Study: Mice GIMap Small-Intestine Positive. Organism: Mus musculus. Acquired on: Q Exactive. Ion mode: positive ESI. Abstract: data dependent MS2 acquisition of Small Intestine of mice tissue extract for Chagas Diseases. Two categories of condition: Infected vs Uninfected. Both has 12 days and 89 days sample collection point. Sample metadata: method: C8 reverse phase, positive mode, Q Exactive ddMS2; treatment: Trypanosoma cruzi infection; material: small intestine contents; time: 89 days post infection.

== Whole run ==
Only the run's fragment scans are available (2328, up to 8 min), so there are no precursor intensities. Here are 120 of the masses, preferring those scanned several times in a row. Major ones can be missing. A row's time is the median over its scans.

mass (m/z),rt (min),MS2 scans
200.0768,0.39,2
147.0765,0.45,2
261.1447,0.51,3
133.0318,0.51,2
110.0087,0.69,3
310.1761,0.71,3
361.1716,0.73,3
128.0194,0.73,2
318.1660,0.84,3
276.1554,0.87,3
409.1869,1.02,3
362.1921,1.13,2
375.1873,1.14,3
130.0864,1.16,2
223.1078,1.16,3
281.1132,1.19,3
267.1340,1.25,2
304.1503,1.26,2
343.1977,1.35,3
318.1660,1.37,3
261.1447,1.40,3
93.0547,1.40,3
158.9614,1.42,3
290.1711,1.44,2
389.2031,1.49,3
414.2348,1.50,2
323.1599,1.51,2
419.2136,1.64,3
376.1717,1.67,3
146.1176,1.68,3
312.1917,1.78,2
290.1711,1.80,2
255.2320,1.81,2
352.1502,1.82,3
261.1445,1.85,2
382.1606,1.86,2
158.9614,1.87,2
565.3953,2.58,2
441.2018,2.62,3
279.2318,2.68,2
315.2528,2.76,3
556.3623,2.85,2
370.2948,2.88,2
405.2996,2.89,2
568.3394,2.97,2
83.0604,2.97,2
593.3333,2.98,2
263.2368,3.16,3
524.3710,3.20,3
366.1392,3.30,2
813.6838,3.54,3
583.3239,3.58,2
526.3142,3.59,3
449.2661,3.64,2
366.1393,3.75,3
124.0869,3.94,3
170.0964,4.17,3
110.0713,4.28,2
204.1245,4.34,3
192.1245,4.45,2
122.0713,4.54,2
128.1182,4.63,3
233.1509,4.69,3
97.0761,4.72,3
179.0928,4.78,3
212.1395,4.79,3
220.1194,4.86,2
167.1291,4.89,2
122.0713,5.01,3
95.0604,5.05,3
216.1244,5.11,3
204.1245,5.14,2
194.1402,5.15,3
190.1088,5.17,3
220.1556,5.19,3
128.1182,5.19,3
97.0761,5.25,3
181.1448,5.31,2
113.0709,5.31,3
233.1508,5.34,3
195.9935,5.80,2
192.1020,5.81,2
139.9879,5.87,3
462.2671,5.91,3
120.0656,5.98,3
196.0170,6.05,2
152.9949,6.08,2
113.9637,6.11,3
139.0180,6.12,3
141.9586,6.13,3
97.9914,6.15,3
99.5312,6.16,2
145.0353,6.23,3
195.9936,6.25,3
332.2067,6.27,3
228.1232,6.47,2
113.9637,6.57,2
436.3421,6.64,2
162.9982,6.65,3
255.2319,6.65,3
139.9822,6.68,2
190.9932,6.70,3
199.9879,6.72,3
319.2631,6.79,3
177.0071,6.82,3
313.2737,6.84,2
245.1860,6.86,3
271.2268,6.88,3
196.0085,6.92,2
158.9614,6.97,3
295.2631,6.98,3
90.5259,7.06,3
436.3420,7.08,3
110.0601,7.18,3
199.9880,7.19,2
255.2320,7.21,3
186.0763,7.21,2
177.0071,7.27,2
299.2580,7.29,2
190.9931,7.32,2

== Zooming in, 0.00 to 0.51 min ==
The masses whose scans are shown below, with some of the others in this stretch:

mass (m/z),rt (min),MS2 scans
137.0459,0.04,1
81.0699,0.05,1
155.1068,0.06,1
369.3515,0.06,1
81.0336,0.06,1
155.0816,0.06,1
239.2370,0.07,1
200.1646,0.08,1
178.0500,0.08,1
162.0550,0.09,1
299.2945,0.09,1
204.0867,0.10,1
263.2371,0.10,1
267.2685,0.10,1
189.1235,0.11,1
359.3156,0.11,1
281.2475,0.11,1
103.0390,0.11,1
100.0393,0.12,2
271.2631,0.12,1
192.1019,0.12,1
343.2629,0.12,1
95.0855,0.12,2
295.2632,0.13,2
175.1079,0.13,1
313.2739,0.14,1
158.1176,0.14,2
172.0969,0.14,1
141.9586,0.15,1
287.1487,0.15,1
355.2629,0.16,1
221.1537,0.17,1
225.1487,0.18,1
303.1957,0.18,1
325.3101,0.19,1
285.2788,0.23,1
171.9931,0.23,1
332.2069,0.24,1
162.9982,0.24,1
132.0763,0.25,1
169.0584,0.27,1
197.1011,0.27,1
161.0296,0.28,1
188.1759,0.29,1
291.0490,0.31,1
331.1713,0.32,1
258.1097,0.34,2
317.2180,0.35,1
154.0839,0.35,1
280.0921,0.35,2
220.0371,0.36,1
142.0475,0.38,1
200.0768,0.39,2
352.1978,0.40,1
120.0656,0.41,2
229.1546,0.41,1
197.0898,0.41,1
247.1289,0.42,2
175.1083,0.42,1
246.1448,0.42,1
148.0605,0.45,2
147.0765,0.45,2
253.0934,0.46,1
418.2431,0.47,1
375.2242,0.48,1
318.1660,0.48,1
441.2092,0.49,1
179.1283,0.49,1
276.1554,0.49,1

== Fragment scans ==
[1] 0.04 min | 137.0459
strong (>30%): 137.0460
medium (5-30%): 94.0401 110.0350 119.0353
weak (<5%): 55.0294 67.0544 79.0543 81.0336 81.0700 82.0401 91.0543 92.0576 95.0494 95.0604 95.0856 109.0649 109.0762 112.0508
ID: Best structure, with high confidence: Hypoxanthine, Oc1ncnc2nc[nH]c12 (C5H4N4O, [M+H]+). Confidence 0.90.
Possible structures for C5H4N4O [M+H]+ (probability): Hypoxanthine, Oc1ncnc2nc[nH]c12 0.90; something else 0.10
Peak assignments: m/z 137.0460 precursor; m/z 119.0353 C5H3N4+ (loss of H2O); m/z 110.0350 C4H4N3O+ (loss of HCN); m/z 94.0401 C4H4N3+ (loss of HNCO); m/z 82.0401 C3H4N3+ (loss of C2HNO); m/z 55.0294 C2H3N2+ (loss of C3H2N2O)

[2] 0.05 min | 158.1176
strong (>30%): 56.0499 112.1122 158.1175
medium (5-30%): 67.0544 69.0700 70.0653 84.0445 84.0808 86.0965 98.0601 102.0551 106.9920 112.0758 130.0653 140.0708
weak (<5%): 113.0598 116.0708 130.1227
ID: C8H16NO2+; most likely C8H15NO2 as [M+H]+. No structure assigned. Confidence 0.85.
Possible structures for C8H15NO2 [M+H]+ (probability): 2-(ethenylamino)-4-methylpentanoic acid, C=CNC(CC(C)C)C(=O)O 0.13; 2-methyl-4-(2-methylpropyl)-1,3-oxazolidin-5-one, CC(C)CC1NC(C)OC1=O 0.04; something else 0.83
Peak assignments: m/z 158.1175 precursor; m/z 130.1227 C7H16NO+ (loss of CO); m/z 116.0708 C5H10NO2+ (loss of C3H6); m/z 113.0598 C6H9O2+ (loss of C2H7N); m/z 112.1122 C7H14N+ (loss of CH2O2); m/z 112.0758 C6H10NO+ (loss of C2H6O); m/z 102.0551 C4H8NO2+ (loss of C4H8); m/z 98.0601 C5H8NO+ (loss of C3H8O); m/z 86.0965 C5H12N+ (loss of C3H4O2); m/z 84.0808 C5H10N+ (loss of C3H6O2); m/z 84.0445 C4H6NO+ (loss of C4H10O); m/z 70.0653 C4H8N+ (loss of C4H8O2); m/z 69.0700 C5H9+ (loss of C3H7NO2); m/z 67.0544 C5H7+ (loss of C3H9NO2); m/z 56.0499 C3H6N+

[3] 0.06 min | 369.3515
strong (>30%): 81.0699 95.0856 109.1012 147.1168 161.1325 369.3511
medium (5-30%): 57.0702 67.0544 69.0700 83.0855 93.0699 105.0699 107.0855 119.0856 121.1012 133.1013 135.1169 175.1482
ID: Ion formula C27H45+; adduct and structure open. Confidence 1.00.
Peak assignments: m/z 369.3511 precursor; m/z 175.1482 C13H19+; m/z 161.1325 C12H17+; m/z 147.1168 C11H15+; m/z 135.1169 C10H15+; m/z 133.1013 C10H13+; m/z 121.1012 C9H13+; m/z 119.0856 C9H11+; m/z 109.1012 C8H13+; m/z 107.0855 C8H11+; m/z 105.0699 C8H9+; m/z 95.0856 C7H11+; m/z 93.0699 C7H9+; m/z 83.0855 C6H11+; m/z 81.0699 C6H9+; m/z 69.0700 C5H9+; m/z 67.0544 C5H7+; m/z 57.0702 C4H9+

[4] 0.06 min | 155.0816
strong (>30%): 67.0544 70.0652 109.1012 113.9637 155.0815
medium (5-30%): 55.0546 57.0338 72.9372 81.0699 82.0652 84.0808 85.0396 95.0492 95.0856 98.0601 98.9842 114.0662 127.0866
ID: Ion formula C7H11N2O2+; adduct and structure open. Confidence 0.97.
Peak assignments: m/z 155.0815 precursor; m/z 127.0866 C6H11N2O+ (loss of CO); m/z 98.0601 C5H8NO+ (loss of C2H3NO); m/z 95.0492 C6H7O+ (loss of CH4N2O); m/z 85.0396 C3H5N2O+ (loss of C4H6O); m/z 84.0808 C5H10N+ (loss of C2HNO2); m/z 82.0652 C5H8N+ (loss of C2H3NO2); m/z 81.0699 C6H9+ (loss of CH2N2O2); m/z 70.0652 C4H8N+ (loss of C3H3NO2); m/z 67.0544 C5H7+ (loss of C2H4N2O2); m/z 57.0338 C3H5O+ (loss of C4H6N2O); m/z 55.0546 C4H7+

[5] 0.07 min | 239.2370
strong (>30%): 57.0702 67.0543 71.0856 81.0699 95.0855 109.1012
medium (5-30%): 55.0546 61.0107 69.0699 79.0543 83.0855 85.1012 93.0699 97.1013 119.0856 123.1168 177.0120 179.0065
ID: Ion formula C16H31O+; adduct and structure open. Confidence 1.00.
Peak assignments: m/z 123.1168 C9H15+; m/z 109.1012 C8H13+; m/z 97.1013 C7H13+; m/z 95.0855 C7H11+; m/z 93.0699 C7H9+; m/z 85.1012 C6H13+; m/z 83.0855 C6H11+; m/z 81.0699 C6H9+; m/z 79.0543 C6H7+; m/z 71.0856 C5H11+; m/z 69.0699 C5H9+; m/z 67.0543 C5H7+; m/z 57.0702 C4H9+; m/z 55.0546 C4H7+

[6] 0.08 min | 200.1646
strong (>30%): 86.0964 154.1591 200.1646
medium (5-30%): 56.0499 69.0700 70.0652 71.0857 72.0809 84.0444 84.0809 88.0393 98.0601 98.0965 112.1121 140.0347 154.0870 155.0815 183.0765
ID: Ion formula C11H22NO2+; adduct and structure open. Confidence 0.99.
Peak assignments: m/z 200.1646 precursor; m/z 154.1591 C10H20N+ (loss of CH2O2); m/z 112.1121 C7H14N+ (loss of C4H8O2); m/z 98.0965 C6H12N+; m/z 98.0601 C5H8NO+; m/z 88.0393 C3H6NO2+; m/z 86.0964 C5H12N+; m/z 84.0809 C5H10N+; m/z 84.0444 C4H6NO+; m/z 72.0809 C4H10N+; m/z 71.0857 C5H11+; m/z 70.0652 C4H8N+; m/z 69.0700 C5H9+; m/z 56.0499 C3H6N+

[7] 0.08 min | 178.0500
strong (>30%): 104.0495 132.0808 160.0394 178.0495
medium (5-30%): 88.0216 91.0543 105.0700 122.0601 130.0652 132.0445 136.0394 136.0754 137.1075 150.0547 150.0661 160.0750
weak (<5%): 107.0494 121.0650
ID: Ion formula C9H8NO3+; adduct and structure open. Confidence 0.99.
Peak assignments: m/z 178.0495 precursor; m/z 160.0394 C9H6NO2+ (loss of H2O); m/z 150.0547 C8H8NO2+ (loss of CO); m/z 136.0394 C7H6NO2+ (loss of C2H2O); m/z 132.0445 C8H6NO+ (loss of CH2O2); m/z 122.0601 C7H8NO+ (loss of C2O2); m/z 107.0494 C7H7O+ (loss of C2HNO2); m/z 104.0495 C7H6N+ (loss of C2H2O3); m/z 91.0543 C7H7+ (loss of C2HNO3)

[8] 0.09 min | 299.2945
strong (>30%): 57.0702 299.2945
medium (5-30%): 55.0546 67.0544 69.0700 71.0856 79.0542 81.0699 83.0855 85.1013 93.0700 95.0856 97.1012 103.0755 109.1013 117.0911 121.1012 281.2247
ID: C19H39O2+; most likely C19H38O2 as [M+H]+. No structure assigned. Confidence 0.94.
Peak assignments: m/z 299.2945 precursor; m/z 121.1012 C9H13+; m/z 117.0911 C6H13O2+; m/z 109.1013 C8H13+; m/z 103.0755 C5H11O2+; m/z 97.1012 C7H13+; m/z 95.0856 C7H11+; m/z 93.0700 C7H9+; m/z 85.1013 C6H13+; m/z 83.0855 C6H11+; m/z 81.0699 C6H9+; m/z 79.0542 C6H7+; m/z 71.0856 C5H11+; m/z 69.0700 C5H9+; m/z 67.0544 C5H7+; m/z 57.0702 C4H9+; m/z 55.0546 C4H7+

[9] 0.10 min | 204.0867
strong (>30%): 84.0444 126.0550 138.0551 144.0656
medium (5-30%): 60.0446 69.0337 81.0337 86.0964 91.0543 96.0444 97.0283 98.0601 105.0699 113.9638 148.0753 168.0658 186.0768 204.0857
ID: Neutral formula C8H15NO6 ([M+H-H2O]+); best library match N-acetylglucosamine, SMILES CC(O)=NC1C(O)OC(CO)C(O)C1O. Alternative with the same formula: N-Acetyl-D-Mannosamine (CC(=O)NC(C=O)C(O)C(O)C(O)CO).
Peak assignments: m/z 204.0857 precursor; m/z 186.0768 C8H12NO4+ (loss of H2O); m/z 168.0658 C8H10NO3+ (loss of 2 H2O); m/z 144.0656 C6H10NO3+ (loss of C2H4O2); m/z 138.0551 C7H8NO2+; m/z 126.0550 C6H8NO2+ (loss of C2H6O3); m/z 98.0601 C5H8NO+; m/z 97.0283 C5H5O2+; m/z 96.0444 C5H6NO+; m/z 84.0444 C4H6NO+; m/z 81.0337 C5H5O+; m/z 69.0337 C4H5O+; m/z 60.0446 C2H6NO+

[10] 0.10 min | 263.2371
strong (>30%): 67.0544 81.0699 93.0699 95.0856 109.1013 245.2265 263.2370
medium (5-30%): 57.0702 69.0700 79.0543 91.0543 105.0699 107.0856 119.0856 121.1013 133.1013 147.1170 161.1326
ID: Ion formula C18H31O+; adduct and structure open. Confidence 1.00.
Peak assignments: m/z 263.2370 precursor; m/z 245.2265 C18H29+ (loss of H2O); m/z 161.1326 C12H17+; m/z 147.1170 C11H15+; m/z 133.1013 C10H13+; m/z 121.1013 C9H13+; m/z 119.0856 C9H11+; m/z 109.1013 C8H13+; m/z 107.0856 C8H11+; m/z 105.0699 C8H9+; m/z 95.0856 C7H11+; m/z 93.0699 C7H9+; m/z 91.0543 C7H7+; m/z 81.0699 C6H9+; m/z 79.0543 C6H7+; m/z 69.0700 C5H9+; m/z 67.0544 C5H7+; m/z 57.0702 C4H9+

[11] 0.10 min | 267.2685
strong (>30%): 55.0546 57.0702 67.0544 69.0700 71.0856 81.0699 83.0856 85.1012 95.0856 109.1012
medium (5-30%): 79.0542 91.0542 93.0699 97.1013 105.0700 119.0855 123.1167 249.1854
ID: Ion formula C18H35O+; adduct and structure open. Confidence 1.00.
Peak assignments: m/z 123.1167 C9H15+; m/z 109.1012 C8H13+; m/z 97.1013 C7H13+; m/z 95.0856 C7H11+; m/z 93.0699 C7H9+; m/z 85.1012 C6H13+; m/z 83.0856 C6H11+; m/z 81.0699 C6H9+; m/z 79.0542 C6H7+; m/z 71.0856 C5H11+; m/z 69.0700 C5H9+; m/z 67.0544 C5H7+; m/z 57.0702 C4H9+; m/z 55.0546 C4H7+

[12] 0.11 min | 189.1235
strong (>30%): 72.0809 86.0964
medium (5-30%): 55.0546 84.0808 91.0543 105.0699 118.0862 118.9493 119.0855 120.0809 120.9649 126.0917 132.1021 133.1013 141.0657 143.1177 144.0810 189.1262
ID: C8H17N2O3+; most likely C8H16N2O3 as [M+H]+. No structure assigned. Confidence 0.96.
Peak assignments: m/z 143.1177 C7H15N2O+ (loss of CH2O2); m/z 141.0657 C6H9N2O2+; m/z 132.1021 C6H14NO2+ (loss of C2H3NO); m/z 126.0917 C7H12NO+ (loss of CH5NO2); m/z 118.0862 C5H12NO2+ (loss of C3H5NO); m/z 91.0543 C7H7+; m/z 86.0964 C5H12N+; m/z 84.0808 C5H10N+; m/z 72.0809 C4H10N+; m/z 55.0546 C4H7+

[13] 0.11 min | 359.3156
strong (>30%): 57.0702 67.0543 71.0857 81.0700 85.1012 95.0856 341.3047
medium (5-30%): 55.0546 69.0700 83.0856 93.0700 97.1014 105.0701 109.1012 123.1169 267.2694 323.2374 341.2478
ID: Tentative: MG 18:0 (C21H42O4, [M+H]+).
Peak assignments: m/z 341.3047 C21H41O3+ (loss of H2O); m/z 123.1169 C9H15+; m/z 109.1012 C8H13+; m/z 97.1014 C7H13+; m/z 95.0856 C7H11+; m/z 93.0700 C7H9+; m/z 85.1012 C6H13+; m/z 83.0856 C6H11+; m/z 81.0700 C6H9+; m/z 71.0857 C5H11+; m/z 69.0700 C5H9+; m/z 67.0543 C5H7+; m/z 57.0702 C4H9+; m/z 55.0546 C4H7+

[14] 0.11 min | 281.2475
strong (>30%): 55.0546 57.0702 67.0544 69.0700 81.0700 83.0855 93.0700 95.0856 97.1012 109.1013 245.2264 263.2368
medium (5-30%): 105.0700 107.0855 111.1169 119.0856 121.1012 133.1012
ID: Ion formula C18H33O2+; adduct and structure open. Confidence 1.00.
Peak assignments: m/z 263.2368 C18H31O+ (loss of H2O); m/z 245.2264 C18H29+ (loss of 2 H2O); m/z 133.1012 C10H13+; m/z 121.1012 C9H13+; m/z 119.0856 C9H11+; m/z 111.1169 C8H15+; m/z 109.1013 C8H13+; m/z 107.0855 C8H11+; m/z 105.0700 C8H9+; m/z 97.1012 C7H13+; m/z 95.0856 C7H11+; m/z 93.0700 C7H9+; m/z 83.0855 C6H11+; m/z 81.0700 C6H9+; m/z 69.0700 C5H9+; m/z 67.0544 C5H7+; m/z 57.0702 C4H9+; m/z 55.0546 C4H7+

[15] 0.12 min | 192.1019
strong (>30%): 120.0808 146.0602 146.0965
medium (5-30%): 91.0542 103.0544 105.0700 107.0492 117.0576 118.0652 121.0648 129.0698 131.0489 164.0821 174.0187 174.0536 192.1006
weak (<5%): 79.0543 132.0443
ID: Ion formula C11H14NO2+; adduct and structure open. Confidence 0.99.
Peak assignments: m/z 192.1006 precursor; m/z 146.0965 C10H12N+ (loss of CH2O2); m/z 146.0602 C9H8NO+ (loss of C2H6O); m/z 131.0489 C9H7O+ (loss of C2H7NO); m/z 129.0698 C10H9+ (loss of CH5NO2); m/z 121.0648 C8H9O+ (loss of C3H5NO); m/z 120.0808 C8H10N+ (loss of C3H4O2); m/z 118.0652 C8H8N+ (loss of C3H6O2); m/z 107.0492 C7H7O+ (loss of C4H7NO); m/z 105.0700 C8H9+ (loss of C3H5NO2); m/z 103.0544 C8H7+ (loss of C3H7NO2); m/z 91.0542 C7H7+; m/z 79.0543 C6H7+

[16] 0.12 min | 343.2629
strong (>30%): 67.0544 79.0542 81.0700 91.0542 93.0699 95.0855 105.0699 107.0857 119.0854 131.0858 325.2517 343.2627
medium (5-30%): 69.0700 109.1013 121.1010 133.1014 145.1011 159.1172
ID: The ion is best explained as C23H35O2+.
Peak assignments: m/z 343.2627 precursor; m/z 325.2517 C23H33O+ (loss of H2O); m/z 159.1172 C12H15+; m/z 145.1011 C11H13+; m/z 133.1014 C10H13+; m/z 131.0858 C10H11+; m/z 121.1010 C9H13+; m/z 119.0854 C9H11+; m/z 109.1013 C8H13+; m/z 107.0857 C8H11+; m/z 105.0699 C8H9+; m/z 95.0855 C7H11+; m/z 93.0699 C7H9+; m/z 91.0542 C7H7+; m/z 81.0700 C6H9+; m/z 79.0542 C6H7+; m/z 69.0700 C5H9+; m/z 67.0544 C5H7+

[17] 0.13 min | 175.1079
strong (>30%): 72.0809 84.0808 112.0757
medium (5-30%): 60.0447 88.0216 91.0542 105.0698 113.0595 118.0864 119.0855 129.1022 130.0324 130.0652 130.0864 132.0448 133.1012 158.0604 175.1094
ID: Ion formula C7H15N2O3+; adduct and structure open. Confidence 1.00.
Peak assignments: m/z 175.1094 precursor; m/z 130.0864 C6H12NO2+ (loss of CH3NO); m/z 129.1022 C6H13N2O+ (loss of CH2O2); m/z 118.0864 C5H12NO2+ (loss of C2H3NO); m/z 113.0595 C6H9O2+ (loss of CH6N2O); m/z 112.0757 C6H10NO+ (loss of CH5NO2); m/z 84.0808 C5H10N+ (loss of C2H5NO3); m/z 72.0809 C4H10N+; m/z 60.0447 C2H6NO+

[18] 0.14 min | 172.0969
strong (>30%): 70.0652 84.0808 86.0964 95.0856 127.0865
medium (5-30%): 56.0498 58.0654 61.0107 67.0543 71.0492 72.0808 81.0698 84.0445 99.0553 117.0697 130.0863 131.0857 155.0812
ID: Ion formula C8H14NO3+; adduct and structure open. Confidence 0.97.
Peak assignments: m/z 130.0863 C6H12NO2+ (loss of C2H2O); m/z 95.0856 C7H11+ (loss of CH3NO3); m/z 86.0964 C5H12N+ (loss of C3H2O3); m/z 84.0808 C5H10N+ (loss of C3H4O3); m/z 84.0445 C4H6NO+ (loss of C4H8O2); m/z 81.0698 C6H9+ (loss of C2H5NO3); m/z 72.0808 C4H10N+; m/z 71.0492 C4H7O+; m/z 70.0652 C4H8N+; m/z 67.0543 C5H7+; m/z 58.0654 C3H8N+; m/z 56.0498 C3H6N+

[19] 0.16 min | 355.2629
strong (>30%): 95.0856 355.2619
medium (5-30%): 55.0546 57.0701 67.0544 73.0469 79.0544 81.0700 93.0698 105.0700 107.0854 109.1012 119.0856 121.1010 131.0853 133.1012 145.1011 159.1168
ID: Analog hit: cholic acid | CC(CCC(=O)O)C1CCC2C3C(O)CC4CC(O)CCC4(C)C3CC(O)C12C | [M+H-2H2O]+ | delta -18.0106 | -H2O. 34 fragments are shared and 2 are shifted. Ion formula C24H35O2+. The formula is firmer than the structure.
Peak assignments: m/z 355.2619 precursor; m/z 159.1168 C12H15+; m/z 145.1011 C11H13+; m/z 133.1012 C10H13+; m/z 131.0853 C10H11+; m/z 121.1010 C9H13+; m/z 119.0856 C9H11+; m/z 109.1012 C8H13+; m/z 107.0854 C8H11+; m/z 105.0700 C8H9+; m/z 95.0856 C7H11+; m/z 93.0698 C7H9+; m/z 81.0700 C6H9+; m/z 79.0544 C6H7+; m/z 67.0544 C5H7+; m/z 55.0546 C4H7+

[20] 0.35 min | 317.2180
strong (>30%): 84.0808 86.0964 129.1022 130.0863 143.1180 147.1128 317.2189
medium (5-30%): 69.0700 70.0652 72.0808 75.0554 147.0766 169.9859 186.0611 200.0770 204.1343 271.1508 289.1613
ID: [M+H]+ of C14H28N4O4; a weak lead is glycylisoleucyllysine, CCC(C)C(NC(=O)CN)C(=O)NC(CCCCN)C(=O)O or something close to it. Confidence 0.51.
Possible structures for C14H28N4O4 [M+H]+ (probability): glycylisoleucyllysine, CCC(C)C(NC(=O)CN)C(=O)NC(CCCCN)C(=O)O 0.09; glycylleucyllysine, CC(C)CC(NC(=O)CN)C(=O)NC(CCCCN)C(=O)O 0.04; something else 0.87
Peak assignments: m/z 317.2189 precursor; m/z 204.1343 C8H18N3O3+; m/z 147.1128 C6H15N2O2+; m/z 147.0766 C5H11N2O3+; m/z 143.1180 C7H15N2O+; m/z 130.0863 C6H12NO2+; m/z 129.1022 C6H13N2O+; m/z 86.0964 C5H12N+; m/z 84.0808 C5H10N+; m/z 75.0554 C2H7N2O+; m/z 72.0808 C4H10N+; m/z 70.0652 C4H8N+; m/z 69.0700 C5H9+

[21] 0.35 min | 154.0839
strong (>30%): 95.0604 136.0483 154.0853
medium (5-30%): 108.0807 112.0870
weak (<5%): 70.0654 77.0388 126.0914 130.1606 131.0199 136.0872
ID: Ion formula C6H13NNaO2+; adduct and structure open. This ion alone may not settle the call.

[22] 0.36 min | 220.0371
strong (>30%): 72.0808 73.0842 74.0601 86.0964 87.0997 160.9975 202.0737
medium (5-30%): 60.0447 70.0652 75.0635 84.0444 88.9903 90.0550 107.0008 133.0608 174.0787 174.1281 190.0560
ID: Tentative composition C9H11KNO3+. A better scan would help confirm this. Some main peaks are unassigned, so the spectrum may be mixed.

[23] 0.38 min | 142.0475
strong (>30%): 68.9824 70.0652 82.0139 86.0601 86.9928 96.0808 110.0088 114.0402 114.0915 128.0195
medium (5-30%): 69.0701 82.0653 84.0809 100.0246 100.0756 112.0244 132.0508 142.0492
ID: Tentative composition C4H9NNaO3+.

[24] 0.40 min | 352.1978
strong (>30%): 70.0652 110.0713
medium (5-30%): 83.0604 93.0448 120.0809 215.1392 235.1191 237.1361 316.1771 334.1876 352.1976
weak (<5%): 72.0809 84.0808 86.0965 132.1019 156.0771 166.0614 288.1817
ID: [M+H]+ of C16H25N5O4; a weak lead is CC(C)C(NC(=O)C1CCCN1C(=O)C(N)Cc1cnc[nH]1)C(=O)O or something close to it. Confidence 0.51.
Possible structures for C16H25N5O4 [M+H]+ (probability): CC(C)C(NC(=O)C1CCCN1C(=O)C(N)Cc1cnc[nH]1)C(=O)O 0.35; CC(C)C(NC(=O)C(Cc1cnc[nH]1)NC(=O)C1CCCN1)C(=O)O 0.08; something else 0.57
Peak assignments: m/z 352.1976 precursor; m/z 334.1876 C16H24N5O3+ (loss of H2O); m/z 316.1771 C16H22N5O2+ (loss of 2 H2O); m/z 235.1191 C11H15N4O2+; m/z 215.1392 C10H19N2O3+; m/z 120.0809 C8H10N+; m/z 110.0713 C5H8N3+; m/z 93.0448 C5H5N2+; m/z 86.0965 C5H12N+; m/z 83.0604 C4H7N2+; m/z 70.0652 C4H8N+

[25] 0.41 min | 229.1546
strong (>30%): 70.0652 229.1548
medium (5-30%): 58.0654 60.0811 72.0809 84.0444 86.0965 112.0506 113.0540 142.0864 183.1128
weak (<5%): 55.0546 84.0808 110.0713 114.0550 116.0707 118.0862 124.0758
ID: [M]+ of C11H21N2O3; best candidate, uncertain: Tmap, CC(C(=O)N1CCCC1C(=O)[O-])[N+](C)(C)C. Confidence 0.69.
Possible structures for C11H20N2O3 [M]+ (probability): Tmap, CC(C(=O)N1CCCC1C(=O)[O-])[N+](C)(C)C 0.69; something else 0.31
Peak assignments: m/z 229.1548 precursor; m/z 183.1128 C9H15N2O2+ (loss of C2H6O); m/z 142.0864 C7H12NO2+ (loss of C4H9NO); m/z 124.0758 C7H10NO+; m/z 118.0862 C5H12NO2+; m/z 116.0707 C5H10NO2+; m/z 114.0550 C5H8NO2+; m/z 86.0965 C5H12N+; m/z 84.0808 C5H10N+; m/z 84.0444 C4H6NO+; m/z 72.0809 C4H10N+; m/z 70.0652 C4H8N+; m/z 60.0811 C3H10N+; m/z 58.0654 C3H8N+

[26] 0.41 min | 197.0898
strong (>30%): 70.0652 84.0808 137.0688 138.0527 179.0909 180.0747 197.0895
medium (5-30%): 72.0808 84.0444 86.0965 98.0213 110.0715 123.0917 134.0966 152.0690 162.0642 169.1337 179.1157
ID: Tentative composition C7H14N2NaO3+. Confidence 0.69.
Peak assignments: m/z 197.0895 precursor; m/z 152.0690 C6H11NNaO2+ (loss of CH3NO); m/z 138.0527 C5H9NNaO2+ (loss of C2H5NO); m/z 137.0688 C5H10N2NaO+ (loss of C2H4O2); m/z 123.0917 C7H11N2+; m/z 98.0213 C2H5NNaO2+ (loss of C5H9NO); m/z 86.0965 C5H12N+; m/z 84.0808 C5H10N+; m/z 84.0444 C4H6NO+; m/z 72.0808 C4H10N+; m/z 70.0652 C4H8N+

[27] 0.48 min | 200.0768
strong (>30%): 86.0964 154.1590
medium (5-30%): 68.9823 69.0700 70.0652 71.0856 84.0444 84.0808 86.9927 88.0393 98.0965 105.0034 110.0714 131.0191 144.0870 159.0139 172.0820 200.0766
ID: Neutral losses: CO to 172.0820.

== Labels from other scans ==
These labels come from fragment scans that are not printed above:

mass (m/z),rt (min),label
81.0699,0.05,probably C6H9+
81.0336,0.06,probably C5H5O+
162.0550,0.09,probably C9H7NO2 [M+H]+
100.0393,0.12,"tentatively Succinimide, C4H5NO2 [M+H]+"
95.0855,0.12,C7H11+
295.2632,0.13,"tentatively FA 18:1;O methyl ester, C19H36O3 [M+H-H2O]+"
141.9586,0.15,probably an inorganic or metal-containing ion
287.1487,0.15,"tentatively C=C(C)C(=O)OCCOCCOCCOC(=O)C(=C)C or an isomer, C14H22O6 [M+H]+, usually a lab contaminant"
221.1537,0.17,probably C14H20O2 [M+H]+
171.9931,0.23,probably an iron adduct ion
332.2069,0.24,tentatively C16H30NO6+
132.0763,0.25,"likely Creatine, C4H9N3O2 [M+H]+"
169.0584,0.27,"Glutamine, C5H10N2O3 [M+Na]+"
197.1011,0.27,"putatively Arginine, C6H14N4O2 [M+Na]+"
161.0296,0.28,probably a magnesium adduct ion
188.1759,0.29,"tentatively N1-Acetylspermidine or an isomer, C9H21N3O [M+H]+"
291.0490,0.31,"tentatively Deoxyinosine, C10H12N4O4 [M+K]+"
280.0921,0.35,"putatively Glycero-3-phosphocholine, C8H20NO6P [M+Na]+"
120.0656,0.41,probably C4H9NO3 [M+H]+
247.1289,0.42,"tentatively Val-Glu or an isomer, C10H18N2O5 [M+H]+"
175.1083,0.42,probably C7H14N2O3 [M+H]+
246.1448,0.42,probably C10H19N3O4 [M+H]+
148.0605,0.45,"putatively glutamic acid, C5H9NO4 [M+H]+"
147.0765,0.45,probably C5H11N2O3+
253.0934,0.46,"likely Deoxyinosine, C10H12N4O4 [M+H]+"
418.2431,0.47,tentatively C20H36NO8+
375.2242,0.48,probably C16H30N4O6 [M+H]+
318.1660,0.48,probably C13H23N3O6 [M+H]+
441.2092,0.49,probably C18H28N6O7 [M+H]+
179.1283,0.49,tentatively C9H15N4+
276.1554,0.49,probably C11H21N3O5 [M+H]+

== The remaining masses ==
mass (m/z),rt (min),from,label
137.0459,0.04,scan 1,"Hypoxanthine, C5H4N4O [M+H]+"
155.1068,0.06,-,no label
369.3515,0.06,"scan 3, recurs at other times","C27H45+ (perhaps background, or a peak's tail)"
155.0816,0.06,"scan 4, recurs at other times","C7H11N2O2+ (perhaps background, or a peak's tail)"
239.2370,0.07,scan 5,C16H31O+
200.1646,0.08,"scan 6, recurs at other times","C11H22NO2+ (perhaps background, or a peak's tail)"
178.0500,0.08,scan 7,C9H8NO3+
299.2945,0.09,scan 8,probably C19H38O2 [M+H]+
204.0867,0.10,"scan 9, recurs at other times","putatively N-acetylglucosamine or an isomer, C8H15NO6 [M+H-H2O]+ (perhaps background, or a peak's tail)"
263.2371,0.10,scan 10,C18H31O+
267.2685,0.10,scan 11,C18H35O+
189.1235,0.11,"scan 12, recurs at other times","probably C8H16N2O3 [M+H]+ (perhaps background, or a peak's tail)"
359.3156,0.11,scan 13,"tentatively MG 18:0 or an isomer, C21H42O4 [M+H]+"
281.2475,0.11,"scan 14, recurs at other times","C18H33O2+ (perhaps background, or a peak's tail)"
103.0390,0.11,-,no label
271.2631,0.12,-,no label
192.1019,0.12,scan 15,C11H14NO2+
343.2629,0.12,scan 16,C23H35O2+
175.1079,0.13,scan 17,C7H15N2O3+
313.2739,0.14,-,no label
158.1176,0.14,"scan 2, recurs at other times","probably C8H15NO2 [M+H]+ (perhaps background, or a peak's tail)"
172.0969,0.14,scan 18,C8H14NO3+
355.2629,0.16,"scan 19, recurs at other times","C24H35O2+ (perhaps background, or a peak's tail)"
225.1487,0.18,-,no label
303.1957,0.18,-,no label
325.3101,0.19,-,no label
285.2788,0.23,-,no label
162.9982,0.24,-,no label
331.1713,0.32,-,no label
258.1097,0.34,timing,probably [M+H]+ of the molecule that gives 280.0921 (putatively Glycero-3-phosphocholine)
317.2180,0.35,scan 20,"tentatively glycylisoleucyllysine or an isomer, C14H28N4O4 [M+H]+"
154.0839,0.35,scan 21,probably C6H13NNaO2+
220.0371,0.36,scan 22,tentatively C9H11KNO3+ (the spectrum may be mixed)
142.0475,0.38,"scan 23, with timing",probably [M+Na]+ of the molecule that gives 120.0656 (C4H9NO3)
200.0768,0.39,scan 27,no label
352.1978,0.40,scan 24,"tentatively CC(C)C(NC(=O)C1CCCN1C(=O)C(N)Cc1cnc[nH]1)C(=O)O or an isomer, C16H25N5O4 [M+H]+"
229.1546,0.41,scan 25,"tentatively Tmap, C11H21N2O3 [M]+"
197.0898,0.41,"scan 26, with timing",probably [M+Na]+ of the molecule that gives 175.1083 (C7H14N2O3)

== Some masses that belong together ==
- At 0.35 min, 2 masses probably come from one molecule, putatively Glycero-3-phosphocholine (C8H20NO6P): 280.0921 [M+Na]+ and 258.1097 [M+H]+.
- At 0.41 min, 2 masses probably come from one molecule, C4H9NO3: 120.0656 [M+H]+ and 142.0475 [M+Na]+.
- At 0.42 min, 2 masses probably come from one molecule, C7H14N2O3: 175.1083 [M+H]+ and 197.0898 [M+Na]+.